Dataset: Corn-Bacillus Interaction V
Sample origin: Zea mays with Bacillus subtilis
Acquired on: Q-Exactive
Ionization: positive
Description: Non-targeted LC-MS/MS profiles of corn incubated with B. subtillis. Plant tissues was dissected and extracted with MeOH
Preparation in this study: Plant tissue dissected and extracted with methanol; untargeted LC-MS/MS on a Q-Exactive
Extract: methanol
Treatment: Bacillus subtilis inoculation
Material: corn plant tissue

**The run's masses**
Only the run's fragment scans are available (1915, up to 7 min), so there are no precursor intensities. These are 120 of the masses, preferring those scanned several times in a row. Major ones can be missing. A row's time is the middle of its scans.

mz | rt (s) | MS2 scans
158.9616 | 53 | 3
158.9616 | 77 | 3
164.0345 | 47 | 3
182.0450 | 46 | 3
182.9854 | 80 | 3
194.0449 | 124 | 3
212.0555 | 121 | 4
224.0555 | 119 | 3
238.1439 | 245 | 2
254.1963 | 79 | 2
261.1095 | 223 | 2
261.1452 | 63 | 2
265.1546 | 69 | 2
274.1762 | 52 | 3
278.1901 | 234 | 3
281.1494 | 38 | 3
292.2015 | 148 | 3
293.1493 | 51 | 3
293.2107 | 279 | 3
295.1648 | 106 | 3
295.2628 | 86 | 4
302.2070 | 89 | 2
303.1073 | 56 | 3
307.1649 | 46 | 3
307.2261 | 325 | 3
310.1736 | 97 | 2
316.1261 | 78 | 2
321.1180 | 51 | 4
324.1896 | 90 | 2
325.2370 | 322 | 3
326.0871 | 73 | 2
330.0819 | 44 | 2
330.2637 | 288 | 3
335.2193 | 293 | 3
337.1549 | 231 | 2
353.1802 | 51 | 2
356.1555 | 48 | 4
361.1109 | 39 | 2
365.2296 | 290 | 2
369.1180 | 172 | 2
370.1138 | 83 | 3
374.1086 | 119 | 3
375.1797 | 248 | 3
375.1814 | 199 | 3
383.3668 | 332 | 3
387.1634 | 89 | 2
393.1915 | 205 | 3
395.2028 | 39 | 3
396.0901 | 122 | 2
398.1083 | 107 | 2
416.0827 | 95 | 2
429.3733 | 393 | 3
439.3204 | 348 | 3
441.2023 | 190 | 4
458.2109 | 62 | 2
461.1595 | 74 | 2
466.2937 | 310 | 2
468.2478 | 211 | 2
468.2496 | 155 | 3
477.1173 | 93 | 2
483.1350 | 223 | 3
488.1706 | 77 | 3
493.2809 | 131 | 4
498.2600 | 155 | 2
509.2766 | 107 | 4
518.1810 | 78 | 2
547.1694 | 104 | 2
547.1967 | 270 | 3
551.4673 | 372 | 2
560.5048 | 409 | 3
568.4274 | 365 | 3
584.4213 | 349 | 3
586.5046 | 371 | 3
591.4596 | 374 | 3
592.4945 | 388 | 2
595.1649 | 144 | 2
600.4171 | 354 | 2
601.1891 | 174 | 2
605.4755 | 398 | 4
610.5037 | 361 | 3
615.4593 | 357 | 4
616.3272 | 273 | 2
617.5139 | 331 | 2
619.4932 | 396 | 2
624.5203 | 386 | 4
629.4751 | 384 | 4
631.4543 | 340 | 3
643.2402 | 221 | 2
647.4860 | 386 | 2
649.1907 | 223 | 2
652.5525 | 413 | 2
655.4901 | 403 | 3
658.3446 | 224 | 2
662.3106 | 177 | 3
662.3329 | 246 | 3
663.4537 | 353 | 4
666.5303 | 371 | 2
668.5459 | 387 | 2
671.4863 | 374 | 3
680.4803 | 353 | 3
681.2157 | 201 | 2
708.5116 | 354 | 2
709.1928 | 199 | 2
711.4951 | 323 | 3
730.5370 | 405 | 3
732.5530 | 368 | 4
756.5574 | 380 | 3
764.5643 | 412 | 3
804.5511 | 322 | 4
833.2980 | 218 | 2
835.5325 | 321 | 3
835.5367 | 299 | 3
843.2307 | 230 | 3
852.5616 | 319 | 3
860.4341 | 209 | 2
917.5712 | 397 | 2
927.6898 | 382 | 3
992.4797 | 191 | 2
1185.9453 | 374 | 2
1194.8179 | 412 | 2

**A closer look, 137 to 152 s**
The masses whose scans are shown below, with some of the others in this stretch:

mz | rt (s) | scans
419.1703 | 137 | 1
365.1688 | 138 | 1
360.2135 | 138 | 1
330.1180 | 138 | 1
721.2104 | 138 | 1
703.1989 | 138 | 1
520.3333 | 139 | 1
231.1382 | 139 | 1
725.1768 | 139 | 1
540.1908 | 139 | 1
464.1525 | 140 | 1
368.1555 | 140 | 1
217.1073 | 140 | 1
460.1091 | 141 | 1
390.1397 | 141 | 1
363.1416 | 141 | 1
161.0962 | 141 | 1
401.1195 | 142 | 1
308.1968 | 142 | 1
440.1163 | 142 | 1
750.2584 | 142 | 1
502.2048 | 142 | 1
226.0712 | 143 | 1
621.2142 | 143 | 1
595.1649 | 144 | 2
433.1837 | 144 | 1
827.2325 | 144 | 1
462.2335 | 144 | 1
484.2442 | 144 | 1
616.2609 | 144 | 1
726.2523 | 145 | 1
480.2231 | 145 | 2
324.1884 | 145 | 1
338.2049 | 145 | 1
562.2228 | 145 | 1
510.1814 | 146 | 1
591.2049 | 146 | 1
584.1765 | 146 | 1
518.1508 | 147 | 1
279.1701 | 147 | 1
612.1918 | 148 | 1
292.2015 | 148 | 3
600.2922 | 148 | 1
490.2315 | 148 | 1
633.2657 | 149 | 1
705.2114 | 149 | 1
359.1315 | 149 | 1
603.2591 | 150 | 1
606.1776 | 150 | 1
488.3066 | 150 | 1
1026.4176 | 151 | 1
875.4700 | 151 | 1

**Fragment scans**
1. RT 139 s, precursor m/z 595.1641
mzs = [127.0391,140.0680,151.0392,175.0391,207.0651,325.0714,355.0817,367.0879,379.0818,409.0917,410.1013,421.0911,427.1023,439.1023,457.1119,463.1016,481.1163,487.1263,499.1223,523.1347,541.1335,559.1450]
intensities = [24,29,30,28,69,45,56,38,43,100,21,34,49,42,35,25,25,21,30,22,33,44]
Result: Composition C27H31O15+; not identified further.
Assigned peaks:
559.1450 C27H27O13+ (2 H2O lost)
541.1335 C27H25O12+ (3 H2O lost)
499.1223 C25H23O11+
487.1263 C24H23O11+ (C3H8O4 lost)
463.1016 C25H19O9+
457.1119 C23H21O10+ (C4H10O5 lost)
427.1023 C22H19O9+ (C5H12O6 lost)
410.1013 C22H18O8+•
367.0879 C13H19O12+
355.0817 C19H15O7+
325.0714 C18H13O6+
207.0651 C11H11O4+
175.0391 C10H7O3+
151.0392 C8H7O3+
127.0391 C6H7O3+

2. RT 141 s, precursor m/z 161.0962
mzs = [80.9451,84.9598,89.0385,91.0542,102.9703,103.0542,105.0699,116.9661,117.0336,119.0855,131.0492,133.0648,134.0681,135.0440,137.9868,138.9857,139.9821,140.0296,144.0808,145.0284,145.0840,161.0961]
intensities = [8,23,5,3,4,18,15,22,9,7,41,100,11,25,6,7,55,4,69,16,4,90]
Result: Likely formula C11H12O ([M+H]+, ion C11H13O+).

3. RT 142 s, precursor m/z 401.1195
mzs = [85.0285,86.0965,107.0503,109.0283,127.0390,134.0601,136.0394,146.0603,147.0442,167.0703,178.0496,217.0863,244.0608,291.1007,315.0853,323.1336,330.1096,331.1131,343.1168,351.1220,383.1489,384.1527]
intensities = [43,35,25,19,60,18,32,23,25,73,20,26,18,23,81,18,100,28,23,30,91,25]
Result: Composition C16H21N2O10+; not identified further. This scan alone may not settle the call.

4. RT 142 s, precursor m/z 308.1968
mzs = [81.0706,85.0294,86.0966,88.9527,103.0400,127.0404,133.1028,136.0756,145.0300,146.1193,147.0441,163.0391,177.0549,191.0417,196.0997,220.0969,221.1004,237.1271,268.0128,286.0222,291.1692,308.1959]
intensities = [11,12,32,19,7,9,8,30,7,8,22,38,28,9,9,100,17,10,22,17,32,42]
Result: Likely formula C16H25N3O3 ([M+H]+, ion C16H26N3O3+).
Assigned peaks:
308.1959 C16H26N3O3+ (precursor)
291.1692 C16H23N2O3+ (NH3 lost)
220.0969 C12H14NO3+ (C4H12N2 lost)
177.0549 C10H9O3+ (C6H17N3 lost)
163.0391 C9H7O3+ (C7H19N3 lost)
147.0441 C9H7O2+ (C7H19N3O lost)
136.0756 C8H10NO+ (C8H16N2O2 lost)
103.0400 C4H7O3+
86.0966 C5H12N+
85.0294 C4H5O2+
81.0706 C6H9+
Candidates for C16H25N3O3 [M+H]+, with the chance of each:
N-caffeoylspermidine, NCCCCNCCCNC(=O)C=Cc1ccc(O)c(O)c1: 0.13
NCCCNCCCCNC(=O)C=Cc1ccc(O)c(O)c1 (in silico): 0.03
none of these: 0.84

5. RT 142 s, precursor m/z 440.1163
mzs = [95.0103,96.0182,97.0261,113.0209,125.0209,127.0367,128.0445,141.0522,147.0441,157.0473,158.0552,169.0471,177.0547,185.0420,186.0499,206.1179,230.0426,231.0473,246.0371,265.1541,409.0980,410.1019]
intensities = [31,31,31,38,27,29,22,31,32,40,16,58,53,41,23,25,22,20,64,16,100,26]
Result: Likely formula C17H23NO11 ([M+Na]+, ion C17H23NNaO11+).
Assigned peaks:
409.0980 C16H20NNaO10+•
246.0371 C10H9NNaO5+ (C7H14O6 lost)
231.0473 C7H12NaO7+
230.0426 C10H9NNaO4+
206.1179 C12H16NO2+
185.0420 C6H10NaO5+
177.0547 C10H9O3+
169.0471 C6H10NaO4+
157.0473 C5H10NaO4+
147.0441 C9H7O2+
141.0522 C5H10NaO3+
127.0367 C4H8NaO3+
125.0209 C4H6NaO3+
113.0209 C3H6NaO3+
97.0261 C3H6NaO2+
95.0103 C3H4NaO2+
Candidates for C17H23NO11 [M+Na]+, with the chance of each:
HDM2BOA-glucoside, COc1ccc2c(c1OC)OC(OC1OC(CO)C(O)C(O)C1O)C(=O)N2OC: 0.44
none of these: 0.56

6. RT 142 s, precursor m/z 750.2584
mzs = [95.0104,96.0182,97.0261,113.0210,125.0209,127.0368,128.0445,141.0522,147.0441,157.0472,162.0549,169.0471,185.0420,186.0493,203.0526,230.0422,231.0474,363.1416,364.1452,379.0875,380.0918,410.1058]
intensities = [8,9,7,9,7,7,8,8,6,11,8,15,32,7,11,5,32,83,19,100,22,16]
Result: Low-mass fragments fit 96.0182 C3H2N3O+. Ranked ion formulas (unconfirmed): C33H45NNaO17+ 0.18.

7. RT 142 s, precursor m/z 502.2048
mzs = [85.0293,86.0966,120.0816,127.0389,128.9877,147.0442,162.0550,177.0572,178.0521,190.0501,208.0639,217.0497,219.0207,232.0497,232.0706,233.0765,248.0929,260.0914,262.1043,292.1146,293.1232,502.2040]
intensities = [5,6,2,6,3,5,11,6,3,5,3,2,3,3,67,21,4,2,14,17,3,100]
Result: Likely formula C24H33NO9 ([M+Na]+, ion C24H33NNaO9+).
Assigned peaks:
502.2040 C24H33NNaO9+ (precursor)
292.1146 C13H19NNaO5+
262.1043 C12H17NNaO4+
248.0929 C13H14NO4+
232.0706 C11H13NaO4+•
190.0501 C10H8NO3+
162.0550 C9H8NO2+
147.0442 C9H7O2+
127.0389 C6H7O3+
86.0966 C5H12N+
85.0293 C4H5O2+
Candidates for C24H33NO9 [M+Na]+, with the chance of each:
COc1cc(C(NCCO)C(CO)Oc2c(OC)cc(C=CCO)cc2OC)cc(OC)c1O (in silico): 0.20
none of these: 0.80

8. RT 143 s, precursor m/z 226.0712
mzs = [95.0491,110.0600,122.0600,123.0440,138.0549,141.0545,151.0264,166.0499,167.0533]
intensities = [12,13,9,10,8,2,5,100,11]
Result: [M+H]+ of C10H11NO5; best candidate, uncertain: HDMBOA, COc1ccc2c(c1)OC(O)C(=O)N2OC.
Assigned peaks:
166.0499 C8H8NO3+ (C2H4O2 lost)
138.0549 C7H8NO2+ (C3H4O3 lost)
123.0440 C7H7O2+ (C3H5NO3 lost)
122.0600 C7H8NO+ (C3H4O4 lost)
110.0600 C6H8NO+ (C4H4O4 lost)
95.0491 C6H7O+ (C4H5NO4 lost)
Candidates for C10H11NO5 [M+H]+, with the chance of each:
HDMBOA, COc1ccc2c(c1)OC(O)C(=O)N2OC: 0.66
4-hydroxy-2,7-dimethoxy-1,4-benzoxazin-3-one, COc1ccc2c(c1)OC(OC)C(=O)N2O: 0.04
COC(=O)C(=O)Nc1cc(OC)ccc1O (in silico): 0.03
none of these: 0.27

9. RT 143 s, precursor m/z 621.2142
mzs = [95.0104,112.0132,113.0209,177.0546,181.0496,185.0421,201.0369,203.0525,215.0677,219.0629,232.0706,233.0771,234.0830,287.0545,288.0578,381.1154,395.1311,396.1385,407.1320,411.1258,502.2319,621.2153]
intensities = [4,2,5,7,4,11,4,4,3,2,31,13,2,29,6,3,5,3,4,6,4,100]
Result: [M+Na]+ of C28H38O14; a weak lead is COc1cc(C(O)C(COC2OC(CO)C(O)C(O)C2O)Oc2c(OC)cc(C=CCO)cc2OC)cc(OC)c1O or something close to it.
Assigned peaks:
621.2153 C28H38NaO14+ (precursor)
233.0771 C11H14NaO4+
232.0706 C11H13NaO4+•
219.0629 C10H12NaO4+
215.0677 C11H12NaO3+
203.0525 C6H12NaO6+
201.0369 C6H10NaO6+
185.0421 C6H10NaO5+
181.0496 C9H9O4+
177.0546 C10H9O3+
113.0209 C3H6NaO3+
95.0104 C3H4NaO2+
Candidates for C28H38O14 [M+Na]+, with the chance of each:
COc1cc(C(O)C(COC2OC(CO)C(O)C(O)C2O)Oc2c(OC)cc(C=CCO)cc2OC)cc(OC)c1O: 0.12
none of these: 0.88

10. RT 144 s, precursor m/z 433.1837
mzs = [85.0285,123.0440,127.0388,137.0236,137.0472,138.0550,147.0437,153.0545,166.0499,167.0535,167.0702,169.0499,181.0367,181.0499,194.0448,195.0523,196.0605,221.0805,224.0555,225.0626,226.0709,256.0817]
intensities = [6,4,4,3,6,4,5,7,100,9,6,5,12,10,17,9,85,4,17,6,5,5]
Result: Likely formula C18H25NO10 ([M+NH4]+, ion C18H29N2O10+).
Assigned peaks:
256.0817 C11H14NO6+ (C7H15NO4 lost)
226.0709 C10H12NO5+
224.0555 C10H10NO5+
196.0605 C9H10NO4+
194.0448 C9H8NO4+
181.0499 C9H9O4+
181.0367 C8H7NO4+•
169.0499 C8H9O4+
167.0702 C9H11O3+
166.0499 C8H8NO3+
153.0545 C8H9O3+
147.0437 C9H7O2+
127.0388 C6H7O3+
123.0440 C7H7O2+
85.0285 C4H5O2+

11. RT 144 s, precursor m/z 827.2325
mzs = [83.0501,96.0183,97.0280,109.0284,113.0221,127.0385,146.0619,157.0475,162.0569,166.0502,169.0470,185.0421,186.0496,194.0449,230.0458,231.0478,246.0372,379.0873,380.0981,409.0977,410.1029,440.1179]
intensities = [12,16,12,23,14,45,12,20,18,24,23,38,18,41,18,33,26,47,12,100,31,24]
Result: Low-mass fragments fit 96.0183 C3H2N3O+, 83.0501 C5H7O+.

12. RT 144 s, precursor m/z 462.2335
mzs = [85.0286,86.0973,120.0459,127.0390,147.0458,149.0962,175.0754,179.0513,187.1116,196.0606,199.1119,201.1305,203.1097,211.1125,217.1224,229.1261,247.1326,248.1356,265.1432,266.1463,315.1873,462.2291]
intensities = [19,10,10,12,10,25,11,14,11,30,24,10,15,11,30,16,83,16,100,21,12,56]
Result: Low-mass fragments fit 86.0973 C5H12N+, 85.0286 C4H5O2+.

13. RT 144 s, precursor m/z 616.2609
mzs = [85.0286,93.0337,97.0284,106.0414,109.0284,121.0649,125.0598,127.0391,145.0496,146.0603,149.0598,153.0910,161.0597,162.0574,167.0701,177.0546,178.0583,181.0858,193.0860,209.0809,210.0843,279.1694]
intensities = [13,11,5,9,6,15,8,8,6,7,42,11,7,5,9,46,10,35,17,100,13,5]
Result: Appears at about the same time as scan 9, and the two masses fit one molecule, C28H38O14, as [M+Na]+ there and [M+NH4]+ here. [M+NH4]+ of C28H38O14; a weak lead is COc1cc(C(O)C(COC2OC(CO)C(O)C(O)C2O)Oc2c(OC)cc(C=CCO)cc2OC)cc(OC)c1O or something close to it.
Assigned peaks:
209.0809 C11H13O4+
193.0860 C11H13O3+
181.0858 C10H13O3+
177.0546 C10H9O3+
167.0701 C9H11O3+
161.0597 C10H9O2+
153.0910 C9H13O2+
149.0598 C9H9O2+
145.0496 C6H9O4+
127.0391 C6H7O3+
125.0598 C7H9O2+
121.0649 C8H9O+
109.0284 C6H5O2+
97.0284 C5H5O2+
93.0337 C6H5O+
85.0286 C4H5O2+
Candidates for C28H38O14 [M+NH4]+, with the chance of each:
COc1cc(C(O)C(COC2OC(CO)C(O)C(O)C2O)Oc2c(OC)cc(C=CCO)cc2OC)cc(OC)c1O: 0.07
COc1cc(C=CCO)cc(OC)c1OC(CO)C(O)c1cc(OC)c(OC2OC(CO)C(O)C(O)C2O)c(OC)c1: 0.04
COc1cc(C(O)C(COC2C(O)OC(CO)C(O)C2O)Oc2c(OC)cc(C=CCO)cc2OC)cc(OC)c1O: 0.03
none of these: 0.86

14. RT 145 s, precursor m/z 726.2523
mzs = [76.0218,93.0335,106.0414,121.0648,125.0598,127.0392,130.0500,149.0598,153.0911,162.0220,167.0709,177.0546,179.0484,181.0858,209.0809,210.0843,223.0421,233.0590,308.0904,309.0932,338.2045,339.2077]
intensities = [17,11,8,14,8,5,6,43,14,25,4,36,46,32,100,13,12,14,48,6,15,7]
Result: Tentative composition C32H44N3O14S+. Likely class: Carboxylic acids and derivatives.
Assigned peaks:
223.0421 C11H11O3S+
209.0809 C11H13O4+
181.0858 C10H13O3+
177.0546 C10H9O3+
167.0709 C9H11O3+
162.0220 C5H8NO3S+
153.0911 C9H13O2+
149.0598 C9H9O2+
130.0500 C5H8NO3+
127.0392 C6H7O3+
125.0598 C7H9O2+
121.0648 C8H9O+
93.0335 C6H5O+
76.0218 C2H6NS+
Candidates for C32H43N3O14S [M+H]+, with the chance of each:
COc1cc(C(SCC(NC(=O)CCC(N)C(=O)O)C(=O)NCC(=O)O)C(CO)Oc2c(OC)cc(C=CCO)cc2OC)cc(OC)c1O (in silico): 0.12
none of these: 0.88

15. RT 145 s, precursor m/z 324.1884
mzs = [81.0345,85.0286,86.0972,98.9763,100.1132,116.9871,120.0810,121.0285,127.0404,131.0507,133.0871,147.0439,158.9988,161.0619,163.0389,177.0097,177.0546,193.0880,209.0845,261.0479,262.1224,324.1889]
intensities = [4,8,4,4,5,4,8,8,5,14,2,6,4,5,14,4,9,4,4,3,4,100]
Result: Low-mass fragments fit 120.0810 C8H10N+, 100.1132 C6H14N+, 86.0972 C5H12N+, 85.0286 C4H5O2+, 81.0345 C5H5O+.

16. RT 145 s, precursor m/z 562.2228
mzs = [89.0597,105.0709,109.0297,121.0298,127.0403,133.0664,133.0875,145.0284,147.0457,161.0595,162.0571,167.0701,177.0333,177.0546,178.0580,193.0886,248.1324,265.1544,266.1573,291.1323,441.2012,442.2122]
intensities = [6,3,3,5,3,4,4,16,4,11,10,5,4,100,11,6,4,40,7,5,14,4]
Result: Likely formula C27H35N3O8S ([M+H]+, ion C27H36N3O8S+).
Assigned peaks:
441.2012 C24H29N2O6+ (C3H7NO2S lost)
291.1323 C15H19N2O4+
265.1544 C14H21N2O3+
177.0546 C10H9O3+
167.0701 C9H11O3+
161.0595 C10H9O2+
145.0284 C9H5O2+
Candidates for C27H35N3O8S [M+H]+, with the chance of each:
COc1cc(C=CC(=O)NCCCCNC(=O)CC(SCC(N)C(=O)O)c2ccc(O)c(OC)c2)ccc1O (in silico): 0.15
none of these: 0.85

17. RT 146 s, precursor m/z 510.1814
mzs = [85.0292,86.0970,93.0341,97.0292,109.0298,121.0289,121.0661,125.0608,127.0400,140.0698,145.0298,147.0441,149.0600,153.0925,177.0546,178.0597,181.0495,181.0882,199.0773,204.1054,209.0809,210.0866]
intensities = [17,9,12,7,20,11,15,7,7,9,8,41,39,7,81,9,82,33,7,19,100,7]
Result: Low-mass fragments fit 125.0608 C7H9O2+, 97.0292 C5H5O2+, 93.0341 C6H5O+, 86.0970 C5H12N+, 85.0292 C4H5O2+.

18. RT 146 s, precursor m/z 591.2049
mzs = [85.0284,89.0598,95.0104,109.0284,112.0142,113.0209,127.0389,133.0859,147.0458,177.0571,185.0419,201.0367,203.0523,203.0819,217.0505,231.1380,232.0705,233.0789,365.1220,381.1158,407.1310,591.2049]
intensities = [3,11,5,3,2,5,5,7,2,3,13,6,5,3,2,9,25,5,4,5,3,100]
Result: Likely formula C27H36O13 ([M+Na]+, ion C27H36NaO13+).
Assigned peaks:
591.2049 C27H36NaO13+ (precursor)
233.0789 C11H14NaO4+
232.0705 C11H13NaO4+•
231.1380 C15H19O2+
217.0505 C12H9O4+
203.0523 C6H12NaO6+
201.0367 C6H10NaO6+
185.0419 C6H10NaO5+
133.0859 C6H13O3+
127.0389 C6H7O3+
113.0209 C3H6NaO3+
109.0284 C6H5O2+
95.0104 C3H4NaO2+
89.0598 C4H9O2+
85.0284 C4H5O2+
Candidates for C27H36O13 [M+Na]+, with the chance of each:
Citrusin B, COc1cc(C(O)C(CO)Oc2c(OC)cc(C=CCO)cc2OC)ccc1OC1OC(CO)C(O)C(O)C1O: 0.06
COc1cc(C(O)C(COC2OC(CO)C(O)C(O)C2O)Oc2c(OC)cc(C=CCO)cc2OC)ccc1O: 0.05
Guaiacylglycerol beta-sinapyl ether 7-O-glucoside, COc1cc(C(OC2OC(CO)C(O)C(O)C2O)C(CO)Oc2c(OC)cc(C=CCO)cc2OC)ccc1O: 0.05
none of these: 0.84

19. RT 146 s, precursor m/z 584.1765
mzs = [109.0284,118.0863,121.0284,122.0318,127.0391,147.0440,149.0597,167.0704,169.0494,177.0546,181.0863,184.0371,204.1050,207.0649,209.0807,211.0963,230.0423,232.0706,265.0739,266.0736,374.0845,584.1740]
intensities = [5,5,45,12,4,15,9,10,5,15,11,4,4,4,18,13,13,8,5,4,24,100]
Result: Low-mass fragments fit 118.0863 C5H12NO2+.

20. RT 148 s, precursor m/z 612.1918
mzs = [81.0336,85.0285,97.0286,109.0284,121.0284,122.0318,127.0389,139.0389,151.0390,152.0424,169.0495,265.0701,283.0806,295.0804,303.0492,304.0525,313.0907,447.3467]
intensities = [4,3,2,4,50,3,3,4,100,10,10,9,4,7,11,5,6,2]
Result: [M+NH4]+ of C27H30O15; probably COc1cc2ccc1OC1OC(COC(=O)c3ccc(cc3)OC3OC(COC2=O)C(O)C(O)C3O)C(O)C(O)C1O or a near isomer.
Assigned peaks:
313.0907 C14H17O8+
303.0492 C15H11O7+
295.0804 C14H15O7+
265.0701 C13H13O6+
169.0495 C8H9O4+
151.0390 C8H7O3+
121.0284 C7H5O2+
109.0284 C6H5O2+

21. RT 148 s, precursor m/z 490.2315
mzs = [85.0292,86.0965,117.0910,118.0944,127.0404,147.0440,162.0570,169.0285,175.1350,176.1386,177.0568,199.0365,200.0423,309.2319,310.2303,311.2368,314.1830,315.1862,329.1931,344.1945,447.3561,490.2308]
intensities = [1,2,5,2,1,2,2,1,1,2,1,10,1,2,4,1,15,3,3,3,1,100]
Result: Likely formula C26H33N3O5 ([M+Na]+, ion C26H33N3NaO5+).
Assigned peaks:
490.2308 C26H33N3NaO5+ (precursor)
344.1945 C17H27N3NaO3+ (C9H6O2 lost)
314.1830 C16H25N3NaO2+ (C10H8O3 lost)
310.2303 C22H30O+•
199.0365 C10H8NaO3+
176.1386 C7H18N3O2+
147.0440 C9H7O2+
117.0910 C6H13O2+
86.0965 C5H12N+
85.0292 C4H5O2+
Candidates for C26H33N3O5 [M+Na]+, with the chance of each:
COc1cc(C=CC(=O)N(CCCCN)CCCNC(=O)C=Cc2ccc(O)cc2)ccc1O: 0.08
COc1cc(C=CC(=O)N(CCCN)CCCCNC(=O)C=Cc2ccc(O)cc2)ccc1O: 0.06
COc1cc(C=CC(=O)N(CCCCNCCCN)C(=O)C=Cc2ccc(O)cc2)ccc1O (in silico): 0.05
COc1cc(C=CC(=O)NCCCCN(CCCN)C(=O)C=Cc2ccc(O)cc2)ccc1O: 0.04
COc1cc(C=CC(=O)NCCCN(CCCCN)C(=O)C=Cc2ccc(O)cc2)ccc1O: 0.04
none of these: 0.73

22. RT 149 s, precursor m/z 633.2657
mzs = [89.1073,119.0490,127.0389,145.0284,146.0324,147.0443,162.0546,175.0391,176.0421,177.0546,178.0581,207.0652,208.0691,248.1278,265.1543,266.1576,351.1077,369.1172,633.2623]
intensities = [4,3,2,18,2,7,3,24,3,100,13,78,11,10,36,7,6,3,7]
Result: Likely formula C31H40N2O12 ([M+H]+, ion C31H41N2O12+).
Assigned peaks:
633.2623 C31H41N2O12+ (precursor)
351.1077 C17H19O8+
265.1543 C14H21N2O3+
248.1278 C14H18NO3+
207.0652 C11H11O4+
177.0546 C10H9O3+
175.0391 C10H7O3+
147.0443 C9H7O2+
145.0284 C9H5O2+

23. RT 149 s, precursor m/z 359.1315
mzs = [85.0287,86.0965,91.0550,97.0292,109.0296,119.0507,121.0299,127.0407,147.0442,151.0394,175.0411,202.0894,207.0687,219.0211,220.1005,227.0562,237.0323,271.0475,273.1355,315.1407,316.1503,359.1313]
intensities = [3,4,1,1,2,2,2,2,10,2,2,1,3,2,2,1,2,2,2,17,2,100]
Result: Neutral losses: CO2 to 315.1407. Low-mass fragments fit 97.0292 C5H5O2+, 91.0550 C7H7+, 86.0965 C5H12N+, 85.0287 C4H5O2+.

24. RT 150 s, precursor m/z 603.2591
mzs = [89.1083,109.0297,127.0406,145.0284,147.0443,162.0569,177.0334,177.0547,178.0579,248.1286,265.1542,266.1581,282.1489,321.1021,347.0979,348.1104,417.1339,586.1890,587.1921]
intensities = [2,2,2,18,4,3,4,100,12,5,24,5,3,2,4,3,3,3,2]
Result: Likely formula C30H38N2O11 ([M+H]+, ion C30H39N2O11+).
Assigned peaks:
265.1542 C14H21N2O3+
248.1286 C14H18NO3+
177.0547 C10H9O3+
145.0284 C9H5O2+
Candidates for C30H38N2O11 [M+H]+, with the chance of each:
COc1cc(C=CC(=O)NCCCCNC(=O)C=Cc2ccc(OC3OC(CO)C(O)C(O)C3O)c(OC)c2)ccc1O (in silico): 0.16
none of these: 0.84

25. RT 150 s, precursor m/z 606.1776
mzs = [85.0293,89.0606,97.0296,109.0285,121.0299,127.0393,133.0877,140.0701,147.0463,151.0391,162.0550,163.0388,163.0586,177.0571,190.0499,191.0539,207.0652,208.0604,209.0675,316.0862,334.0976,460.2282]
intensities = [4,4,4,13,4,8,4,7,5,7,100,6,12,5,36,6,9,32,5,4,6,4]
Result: Likely formula C28H31NO14 ([M+H]+, ion C28H32NO14+).
Assigned peaks:
334.0976 C9H20NO12+
208.0604 C10H10NO4+
207.0652 C11H11O4+
190.0499 C10H8NO3+
163.0388 C9H7O3+
162.0550 C9H8NO2+
151.0391 C8H7O3+
140.0701 C7H10NO2+
127.0393 C6H7O3+
109.0285 C6H5O2+
85.0293 C4H5O2+

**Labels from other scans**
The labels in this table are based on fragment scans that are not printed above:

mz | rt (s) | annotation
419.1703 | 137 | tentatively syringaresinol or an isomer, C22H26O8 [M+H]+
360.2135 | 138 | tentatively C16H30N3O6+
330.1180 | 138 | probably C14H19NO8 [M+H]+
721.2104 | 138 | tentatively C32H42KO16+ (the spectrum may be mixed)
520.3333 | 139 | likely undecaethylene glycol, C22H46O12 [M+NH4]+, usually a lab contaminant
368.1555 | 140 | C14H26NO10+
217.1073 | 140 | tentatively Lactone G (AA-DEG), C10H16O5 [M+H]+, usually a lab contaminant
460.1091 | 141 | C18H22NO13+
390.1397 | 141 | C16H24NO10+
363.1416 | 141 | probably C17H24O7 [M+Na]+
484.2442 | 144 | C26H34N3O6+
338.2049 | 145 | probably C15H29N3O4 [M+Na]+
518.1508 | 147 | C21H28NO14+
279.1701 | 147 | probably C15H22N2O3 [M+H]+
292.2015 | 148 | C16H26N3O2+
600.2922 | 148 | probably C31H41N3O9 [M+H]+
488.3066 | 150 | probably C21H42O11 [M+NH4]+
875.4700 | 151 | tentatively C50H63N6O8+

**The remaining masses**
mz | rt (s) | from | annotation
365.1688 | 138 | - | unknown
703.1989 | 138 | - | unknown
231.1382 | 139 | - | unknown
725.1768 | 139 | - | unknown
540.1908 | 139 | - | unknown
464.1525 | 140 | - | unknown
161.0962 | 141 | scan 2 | probably C11H12O [M+H]+
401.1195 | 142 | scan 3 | probably C16H21N2O10+
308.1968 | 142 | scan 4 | probably C16H25N3O3 [M+H]+
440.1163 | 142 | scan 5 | probably C17H23NO11 [M+Na]+
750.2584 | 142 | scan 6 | unknown
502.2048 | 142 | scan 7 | probably C24H33NO9 [M+Na]+
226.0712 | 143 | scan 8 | tentatively HDMBOA, C10H11NO5 [M+H]+
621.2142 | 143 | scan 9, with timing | probably [M+Na]+ of the molecule that gives 616.2609 (C28H38O14)
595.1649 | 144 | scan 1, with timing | probably [M+H]+ of the molecule that gives 612.1918 (C27H30O15)
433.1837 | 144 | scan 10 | probably C18H25NO10 [M+NH4]+
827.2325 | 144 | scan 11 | unknown
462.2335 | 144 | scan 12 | unknown
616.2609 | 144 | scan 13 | tentatively COc1cc(C(O)C(COC2OC(CO)C(O)C(O)C2O)Oc2c(OC)cc(C=CCO)cc2OC)cc(OC)c1O or an isomer, C28H38O14 [M+NH4]+
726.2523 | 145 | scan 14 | tentatively C32H44N3O14S+
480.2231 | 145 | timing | probably [M+H]+ of the molecule that gives 502.2048 (C24H33NO9)
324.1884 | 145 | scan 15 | unknown
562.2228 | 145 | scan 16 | probably C27H35N3O8S [M+H]+
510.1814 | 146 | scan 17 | unknown
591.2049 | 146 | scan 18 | probably C27H36O13 [M+Na]+
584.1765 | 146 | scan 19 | unknown
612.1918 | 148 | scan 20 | likely COc1cc2ccc1OC1OC(COC(=O)c3ccc(cc3)OC3OC(COC2=O)C(O)C(O)C3O)C(O)C(O)C1O or an isomer, C27H30O15 [M+NH4]+
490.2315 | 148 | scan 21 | probably C26H33N3O5 [M+Na]+
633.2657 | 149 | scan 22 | probably C31H40N2O12 [M+H]+
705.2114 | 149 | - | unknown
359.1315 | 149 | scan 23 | unknown
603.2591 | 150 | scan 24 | probably C30H38N2O11 [M+H]+
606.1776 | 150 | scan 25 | probably C28H31NO14 [M+H]+
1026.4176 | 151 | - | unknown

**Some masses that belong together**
- At 142 s, 2 masses probably come from one molecule, C24H33NO9: 502.2048 [M+Na]+ and 480.2231 [M+H]+.
- At 144 s, 2 masses probably come from one molecule, tentatively COc1cc(C(O)C(COC2OC(CO)C(O)C(O)C2O)Oc2c(OC)cc(C=CCO)cc2OC)cc(OC)c1O or an isomer (C28H38O14): 616.2609 [M+NH4]+ and 621.2142 [M+Na]+.
- At 148 s, 2 masses probably come from one molecule, likely COc1cc2ccc1OC1OC(COC(=O)c3ccc(cc3)OC3OC(COC2=O)C(O)C(O)C3O)C(O)C(O)C1O or an isomer (C27H30O15): 612.1918 [M+NH4]+ and 595.1649 [M+H]+.